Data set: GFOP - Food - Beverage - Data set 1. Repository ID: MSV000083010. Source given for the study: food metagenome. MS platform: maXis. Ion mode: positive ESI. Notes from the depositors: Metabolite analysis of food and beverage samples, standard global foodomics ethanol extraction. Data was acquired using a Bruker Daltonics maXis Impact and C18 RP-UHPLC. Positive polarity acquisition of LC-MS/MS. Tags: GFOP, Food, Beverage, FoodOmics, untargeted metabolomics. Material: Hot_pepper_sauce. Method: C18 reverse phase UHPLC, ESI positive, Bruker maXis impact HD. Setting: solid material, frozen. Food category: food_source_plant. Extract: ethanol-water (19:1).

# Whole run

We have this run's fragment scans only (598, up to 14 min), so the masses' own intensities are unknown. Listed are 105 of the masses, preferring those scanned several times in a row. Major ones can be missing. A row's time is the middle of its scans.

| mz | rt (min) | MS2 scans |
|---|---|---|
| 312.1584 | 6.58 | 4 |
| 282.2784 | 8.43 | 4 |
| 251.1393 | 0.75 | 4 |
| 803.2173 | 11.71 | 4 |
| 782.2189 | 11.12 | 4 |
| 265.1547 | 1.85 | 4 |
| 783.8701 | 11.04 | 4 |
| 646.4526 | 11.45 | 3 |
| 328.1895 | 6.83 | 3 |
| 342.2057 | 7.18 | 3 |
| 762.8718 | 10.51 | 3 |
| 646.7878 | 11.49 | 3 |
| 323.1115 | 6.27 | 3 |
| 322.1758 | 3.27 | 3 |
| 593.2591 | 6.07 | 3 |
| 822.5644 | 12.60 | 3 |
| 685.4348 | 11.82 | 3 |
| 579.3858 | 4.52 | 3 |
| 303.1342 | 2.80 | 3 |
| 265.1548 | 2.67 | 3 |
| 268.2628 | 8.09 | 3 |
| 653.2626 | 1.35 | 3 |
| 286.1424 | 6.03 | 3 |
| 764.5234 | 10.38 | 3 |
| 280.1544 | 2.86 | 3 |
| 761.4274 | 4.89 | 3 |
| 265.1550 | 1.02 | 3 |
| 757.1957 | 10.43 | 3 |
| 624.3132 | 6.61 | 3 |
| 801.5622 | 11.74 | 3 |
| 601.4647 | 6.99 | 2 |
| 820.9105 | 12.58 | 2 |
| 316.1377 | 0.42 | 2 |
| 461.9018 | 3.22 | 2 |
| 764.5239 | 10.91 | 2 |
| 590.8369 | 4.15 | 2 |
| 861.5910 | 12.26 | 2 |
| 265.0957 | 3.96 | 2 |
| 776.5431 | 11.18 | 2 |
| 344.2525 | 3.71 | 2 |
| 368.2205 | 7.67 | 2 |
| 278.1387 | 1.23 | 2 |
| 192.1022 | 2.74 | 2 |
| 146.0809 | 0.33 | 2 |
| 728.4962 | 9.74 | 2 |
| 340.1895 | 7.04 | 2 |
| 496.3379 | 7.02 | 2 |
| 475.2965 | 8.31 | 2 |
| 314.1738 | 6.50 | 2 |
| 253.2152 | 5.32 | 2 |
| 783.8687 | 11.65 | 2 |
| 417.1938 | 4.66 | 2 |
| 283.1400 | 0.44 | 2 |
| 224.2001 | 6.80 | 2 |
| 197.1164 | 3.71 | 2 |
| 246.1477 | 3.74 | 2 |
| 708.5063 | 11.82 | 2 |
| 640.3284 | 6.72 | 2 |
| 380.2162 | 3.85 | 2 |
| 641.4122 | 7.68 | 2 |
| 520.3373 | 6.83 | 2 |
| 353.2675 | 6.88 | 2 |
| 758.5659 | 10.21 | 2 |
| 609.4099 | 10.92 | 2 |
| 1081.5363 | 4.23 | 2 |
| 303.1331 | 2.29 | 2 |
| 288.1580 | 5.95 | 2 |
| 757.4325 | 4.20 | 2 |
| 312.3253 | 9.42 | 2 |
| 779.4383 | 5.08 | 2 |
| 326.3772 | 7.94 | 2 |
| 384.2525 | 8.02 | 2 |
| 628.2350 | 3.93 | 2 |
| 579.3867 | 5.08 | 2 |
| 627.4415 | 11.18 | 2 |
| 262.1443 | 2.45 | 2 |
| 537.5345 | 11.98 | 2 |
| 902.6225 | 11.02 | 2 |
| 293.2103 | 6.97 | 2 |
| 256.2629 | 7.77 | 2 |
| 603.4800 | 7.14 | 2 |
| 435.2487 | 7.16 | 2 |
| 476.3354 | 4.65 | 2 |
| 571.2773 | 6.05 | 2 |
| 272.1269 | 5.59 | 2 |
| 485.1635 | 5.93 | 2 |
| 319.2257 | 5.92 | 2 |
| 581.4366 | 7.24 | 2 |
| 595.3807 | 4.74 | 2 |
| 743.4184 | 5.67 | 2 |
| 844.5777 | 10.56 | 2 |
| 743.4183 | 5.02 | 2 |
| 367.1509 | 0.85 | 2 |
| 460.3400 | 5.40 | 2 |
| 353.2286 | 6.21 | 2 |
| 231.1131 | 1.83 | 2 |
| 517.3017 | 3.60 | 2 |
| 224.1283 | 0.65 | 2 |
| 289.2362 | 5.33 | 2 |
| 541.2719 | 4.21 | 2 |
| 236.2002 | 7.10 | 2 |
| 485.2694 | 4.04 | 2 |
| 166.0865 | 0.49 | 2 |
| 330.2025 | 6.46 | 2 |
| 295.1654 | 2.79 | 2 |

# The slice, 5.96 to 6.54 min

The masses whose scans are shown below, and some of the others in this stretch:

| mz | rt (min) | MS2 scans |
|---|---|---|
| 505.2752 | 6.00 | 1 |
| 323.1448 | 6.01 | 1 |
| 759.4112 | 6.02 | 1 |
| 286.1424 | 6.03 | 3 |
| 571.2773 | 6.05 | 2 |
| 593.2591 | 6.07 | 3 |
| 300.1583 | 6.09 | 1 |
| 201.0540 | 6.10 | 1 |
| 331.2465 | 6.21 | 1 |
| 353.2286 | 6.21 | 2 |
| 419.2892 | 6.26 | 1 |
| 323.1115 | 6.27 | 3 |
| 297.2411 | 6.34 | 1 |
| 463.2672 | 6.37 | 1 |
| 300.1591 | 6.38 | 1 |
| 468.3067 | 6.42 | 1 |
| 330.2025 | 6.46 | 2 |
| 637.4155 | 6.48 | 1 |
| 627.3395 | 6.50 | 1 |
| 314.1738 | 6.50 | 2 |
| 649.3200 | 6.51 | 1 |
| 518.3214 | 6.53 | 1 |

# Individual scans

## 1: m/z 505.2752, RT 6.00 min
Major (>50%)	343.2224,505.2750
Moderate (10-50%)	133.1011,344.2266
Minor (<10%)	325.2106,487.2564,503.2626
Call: Neutral losses: C6H10O5 to 343.2224. Best ion formula, uncertain: C26H42NaO8+. A better scan would help confirm this.

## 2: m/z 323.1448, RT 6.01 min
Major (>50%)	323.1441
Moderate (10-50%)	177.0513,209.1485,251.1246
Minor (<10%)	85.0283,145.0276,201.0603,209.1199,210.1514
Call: Best ion formula, uncertain: C15H24NaO6+. A better scan would help confirm this.

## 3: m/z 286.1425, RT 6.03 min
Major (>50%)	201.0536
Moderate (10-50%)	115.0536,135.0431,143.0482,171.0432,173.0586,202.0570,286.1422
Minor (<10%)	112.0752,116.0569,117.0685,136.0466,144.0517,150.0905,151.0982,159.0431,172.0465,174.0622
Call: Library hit: Piperine; C17H19NO3; [M+H]+; O=C(C=CC=Cc1ccc2c(c1)OCO2)N1CCCCC1. Class: Alkaloids and derivatives.

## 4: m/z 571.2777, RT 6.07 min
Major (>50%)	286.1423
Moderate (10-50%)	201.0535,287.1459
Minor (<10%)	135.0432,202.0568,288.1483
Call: Elutes with scan 3, and together they fit one molecule, C17H19NO3, as [M+H]+ there and [2M+H]+ here. That would make the ion C34H39N2O6+.

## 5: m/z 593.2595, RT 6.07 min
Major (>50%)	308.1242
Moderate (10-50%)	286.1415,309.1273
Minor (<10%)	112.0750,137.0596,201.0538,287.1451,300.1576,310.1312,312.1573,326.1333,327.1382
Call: Appears at about the same time as scan 3, and together they fit one molecule, C17H19NO3, as [M+H]+ there and [2M+Na]+ here. That would make the ion C34H38N2NaO6+.

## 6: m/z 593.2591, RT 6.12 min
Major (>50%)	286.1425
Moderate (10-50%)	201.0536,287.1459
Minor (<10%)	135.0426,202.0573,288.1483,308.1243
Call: Elutes with scan 3, and together they fit one molecule, C17H19NO3, as [M+H]+ there and [2M+Na]+ here. The ion is then C34H38N2NaO6+.

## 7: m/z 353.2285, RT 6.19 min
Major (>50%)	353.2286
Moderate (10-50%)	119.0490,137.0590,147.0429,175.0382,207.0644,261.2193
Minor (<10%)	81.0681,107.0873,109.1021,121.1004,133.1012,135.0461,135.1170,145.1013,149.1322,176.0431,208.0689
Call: Composition C18H34NaO5+; not identified further. Another ion of the same compound would help confirm this.

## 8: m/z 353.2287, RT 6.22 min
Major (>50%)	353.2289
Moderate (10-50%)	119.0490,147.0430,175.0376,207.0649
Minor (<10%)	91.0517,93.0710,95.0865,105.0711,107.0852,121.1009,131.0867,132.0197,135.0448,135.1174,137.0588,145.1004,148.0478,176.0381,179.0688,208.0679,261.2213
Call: Composition C18H34NaO5+; not identified further. Another ion of the same compound would help confirm this.

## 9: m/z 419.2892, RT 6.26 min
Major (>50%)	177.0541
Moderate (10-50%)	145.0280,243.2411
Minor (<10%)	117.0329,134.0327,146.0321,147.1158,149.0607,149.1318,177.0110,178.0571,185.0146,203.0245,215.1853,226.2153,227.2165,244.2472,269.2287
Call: Ion C24H39N2O4+, likely [M+H]+ of C24H38N2O4; structure open.

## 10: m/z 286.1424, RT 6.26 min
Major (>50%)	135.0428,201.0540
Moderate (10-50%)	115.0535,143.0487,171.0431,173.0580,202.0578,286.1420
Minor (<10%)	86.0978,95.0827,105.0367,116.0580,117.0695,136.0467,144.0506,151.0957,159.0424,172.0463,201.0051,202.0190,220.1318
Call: Level 2: Piperine | C17H19NO3 | [M+H]+ | O=C(C=CC=Cc1ccc2c(c1)OCO2)N1CCCCC1

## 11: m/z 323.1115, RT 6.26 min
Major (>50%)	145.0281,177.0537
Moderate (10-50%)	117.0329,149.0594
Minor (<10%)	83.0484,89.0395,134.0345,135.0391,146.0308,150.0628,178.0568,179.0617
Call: Neutral losses: C6H10O4 to 177.0537. Tentatively COc1cc(C=CC(=O)OC2C(C)OC(O)C(O)C2O)ccc1O or a related isomer (C16H20O8, [M+H-H2O]+). Likely class: Cinnamic acids and derivatives.
Ranked candidates for C16H20O8 [M+H-H2O]+:
- 23% COc1cc(C=CC(=O)OC2C(C)OC(O)C(O)C2O)ccc1O
- 6% COc1cc(C=CC(=O)OC2C(O)C(C)OC(O)C2O)ccc1O
- 6% COc1cc(C=CC(=O)OC2C(O)OC(C)C(O)C2O)ccc1O
- 65% not listed

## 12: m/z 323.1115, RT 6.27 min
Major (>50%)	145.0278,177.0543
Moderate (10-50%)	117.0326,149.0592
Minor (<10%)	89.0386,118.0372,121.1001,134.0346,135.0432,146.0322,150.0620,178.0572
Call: Neutral losses: C6H10O4 to 177.0543. Tentatively COc1cc(C=CC(=O)OC2C(C)OC(O)C(O)C2O)ccc1O or a related isomer (C16H20O8, [M+H-H2O]+).
Ranked candidates for C16H20O8 [M+H-H2O]+:
- 23% COc1cc(C=CC(=O)OC2C(C)OC(O)C(O)C2O)ccc1O
- 6% COc1cc(C=CC(=O)OC2C(O)C(C)OC(O)C2O)ccc1O
- 6% COc1cc(C=CC(=O)OC2C(O)OC(C)C(O)C2O)ccc1O
- 65% not listed

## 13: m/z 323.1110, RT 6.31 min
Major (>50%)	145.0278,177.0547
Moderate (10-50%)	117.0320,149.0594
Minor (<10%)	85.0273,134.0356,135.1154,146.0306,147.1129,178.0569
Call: Neutral losses: C6H10O4 to 177.0547. Tentatively COc1cc(C=CC(=O)OC2C(C)OC(O)C(O)C2O)ccc1O or a related isomer (C16H20O8, [M+H-H2O]+).
Ranked candidates for C16H20O8 [M+H-H2O]+:
- 23% COc1cc(C=CC(=O)OC2C(C)OC(O)C(O)C2O)ccc1O
- 6% COc1cc(C=CC(=O)OC2C(O)C(C)OC(O)C2O)ccc1O
- 6% COc1cc(C=CC(=O)OC2C(O)OC(C)C(O)C2O)ccc1O
- 65% not listed

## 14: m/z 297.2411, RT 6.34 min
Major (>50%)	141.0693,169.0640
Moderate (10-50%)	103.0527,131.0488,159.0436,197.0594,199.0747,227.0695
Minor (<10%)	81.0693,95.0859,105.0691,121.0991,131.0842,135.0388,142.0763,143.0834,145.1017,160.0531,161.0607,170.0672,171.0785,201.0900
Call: Composition C18H33O3+; not identified further. A better scan would help confirm this. Some main peaks are unassigned, so the spectrum may be mixed.

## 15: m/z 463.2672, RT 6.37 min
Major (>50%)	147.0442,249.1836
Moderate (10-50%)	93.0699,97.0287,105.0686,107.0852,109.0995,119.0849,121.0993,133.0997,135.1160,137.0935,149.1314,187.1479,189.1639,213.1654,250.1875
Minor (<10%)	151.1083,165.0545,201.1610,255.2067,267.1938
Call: By mass alone: 135.1160 C10H15+, 119.0849 C9H11+, 107.0852 C8H11+, 97.0287 C5H5O2+, 93.0699 C7H9+. No formula scored well. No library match.

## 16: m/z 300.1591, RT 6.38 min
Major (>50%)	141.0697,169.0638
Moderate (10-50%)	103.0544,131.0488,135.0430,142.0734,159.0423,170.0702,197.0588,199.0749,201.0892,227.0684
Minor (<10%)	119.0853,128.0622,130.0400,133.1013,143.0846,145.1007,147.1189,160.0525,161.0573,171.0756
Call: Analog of Piperlonguminine (CC(C)CNC(=O)C=CC=Cc1ccc2c(c1)OCO2); mass difference +26.0157, +C2H2. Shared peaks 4, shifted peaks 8. So [M+H]+ of C18H21NO3. The formula is firmer than the structure.

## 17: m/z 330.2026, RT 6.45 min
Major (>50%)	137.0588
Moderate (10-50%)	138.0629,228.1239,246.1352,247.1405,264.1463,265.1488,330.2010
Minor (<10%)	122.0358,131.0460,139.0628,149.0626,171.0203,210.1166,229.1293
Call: Likely Dihydrocapsaicin, COc1cc(CNC(=O)CCCCCCC(C)C)ccc1O or a close isomer (C18H29NO3, [M+Na]+). Likely class: Phenols.
Ranked candidates for C18H29NO3 [M+Na]+:
- 29% Dihydrocapsaicin, COc1cc(CNC(=O)CCCCCCC(C)C)ccc1O
- 13% n-vanillyldecanamide, CCCCCCCCCC(=O)NCc1ccc(O)c(OC)c1
- 4% N-[(4-hydroxy-3-methoxyphenyl)methyl]-7-methylnonanamide, CCC(C)CCCCCC(=O)NCc1ccc(O)c(OC)c1
- 54% not listed

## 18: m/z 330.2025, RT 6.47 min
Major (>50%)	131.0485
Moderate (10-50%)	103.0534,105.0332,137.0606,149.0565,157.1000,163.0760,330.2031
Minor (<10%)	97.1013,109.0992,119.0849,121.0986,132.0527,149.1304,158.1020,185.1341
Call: Tentatively Dihydrocapsaicin, COc1cc(CNC(=O)CCCCCCC(C)C)ccc1O (C18H29NO3, [M+Na]+). A better scan would help confirm this.
Ranked candidates for C18H29NO3 [M+Na]+:
- 55% Dihydrocapsaicin, COc1cc(CNC(=O)CCCCCCC(C)C)ccc1O
- 10% n-vanillyldecanamide, CCCCCCCCCC(=O)NCc1ccc(O)c(OC)c1
- 3% N-[(4-hydroxy-3-methoxyphenyl)methyl]-7-methylnonanamide, CCC(C)CCCCCC(=O)NCc1ccc(O)c(OC)c1
- 32% not listed

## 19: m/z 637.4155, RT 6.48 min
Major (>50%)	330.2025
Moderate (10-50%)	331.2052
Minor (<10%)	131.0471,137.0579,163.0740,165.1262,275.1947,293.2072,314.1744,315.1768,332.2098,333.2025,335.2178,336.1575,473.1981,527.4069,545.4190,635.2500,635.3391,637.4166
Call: Appears at about the same time as scan 17, and together they fit one molecule, C18H29NO3, as [M+Na]+ there and [2M+Na]+ here. The ion is then C36H58N2NaO6+.

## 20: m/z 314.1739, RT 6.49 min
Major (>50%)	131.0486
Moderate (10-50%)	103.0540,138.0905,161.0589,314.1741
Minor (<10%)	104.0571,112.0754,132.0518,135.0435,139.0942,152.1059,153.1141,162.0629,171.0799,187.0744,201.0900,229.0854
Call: Composition C19H24NO3+; not identified further. Likely class: Benzodioxoles.

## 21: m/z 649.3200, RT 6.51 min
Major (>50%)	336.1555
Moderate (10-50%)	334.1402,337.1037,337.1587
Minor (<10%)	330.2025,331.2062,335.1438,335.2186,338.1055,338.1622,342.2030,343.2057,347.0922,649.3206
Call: Best ion formula, uncertain: C38H46N2NaO6+.

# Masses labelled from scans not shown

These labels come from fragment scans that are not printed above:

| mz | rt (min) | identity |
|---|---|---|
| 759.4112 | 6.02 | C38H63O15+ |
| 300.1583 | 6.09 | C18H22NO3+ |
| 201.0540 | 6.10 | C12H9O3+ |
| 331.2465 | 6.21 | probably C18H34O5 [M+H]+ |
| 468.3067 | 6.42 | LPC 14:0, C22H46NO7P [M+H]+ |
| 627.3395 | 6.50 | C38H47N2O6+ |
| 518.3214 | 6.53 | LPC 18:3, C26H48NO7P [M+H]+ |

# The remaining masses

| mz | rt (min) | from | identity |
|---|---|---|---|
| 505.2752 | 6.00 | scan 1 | tentatively C26H42NaO8+ |
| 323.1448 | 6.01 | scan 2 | tentatively C15H24NaO6+ |
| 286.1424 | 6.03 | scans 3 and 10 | putatively Piperine, C17H19NO3 [M+H]+ |
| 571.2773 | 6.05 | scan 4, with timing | probably [2M+H]+ of the molecule that gives 286.1424 (putatively Piperine) |
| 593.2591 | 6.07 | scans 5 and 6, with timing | probably [2M+Na]+ of the molecule that gives 286.1424 (putatively Piperine) |
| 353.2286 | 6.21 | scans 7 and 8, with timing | probably [M+Na]+ of the molecule that gives 331.2465 (C18H34O5) |
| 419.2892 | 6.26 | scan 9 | probably C24H38N2O4 [M+H]+ |
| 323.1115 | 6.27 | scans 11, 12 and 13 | tentatively COc1cc(C=CC(=O)OC2C(C)OC(O)C(O)C2O)ccc1O or an isomer, C16H20O8 [M+H-H2O]+ |
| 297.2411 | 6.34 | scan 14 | probably C18H33O3+ (the spectrum may be mixed) |
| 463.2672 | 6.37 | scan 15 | not assigned |
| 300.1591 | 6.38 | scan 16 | probably C18H21NO3 [M+H]+ |
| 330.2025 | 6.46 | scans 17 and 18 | likely Dihydrocapsaicin or an isomer, C18H29NO3 [M+Na]+ |
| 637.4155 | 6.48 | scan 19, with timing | probably [2M+Na]+ of the molecule that gives 330.2025 (likely Dihydrocapsaicin or an isomer) |
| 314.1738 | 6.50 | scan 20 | C19H24NO3+ |
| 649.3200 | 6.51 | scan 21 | tentatively C38H46N2NaO6+ |

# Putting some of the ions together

- At 6.03 min, 3 masses probably come from one molecule, putatively Piperine (C17H19NO3): 286.1424 [M+H]+, 571.2773 [2M+H]+ and 593.2591 [2M+Na]+.
- At 6.21 min, 2 masses probably come from one molecule, C18H34O5: 331.2465 [M+H]+ and 353.2286 [M+Na]+.
- At 6.46 min, 2 masses probably come from one molecule, likely Dihydrocapsaicin or an isomer (C18H29NO3): 330.2025 [M+Na]+ and 637.4155 [2M+Na]+.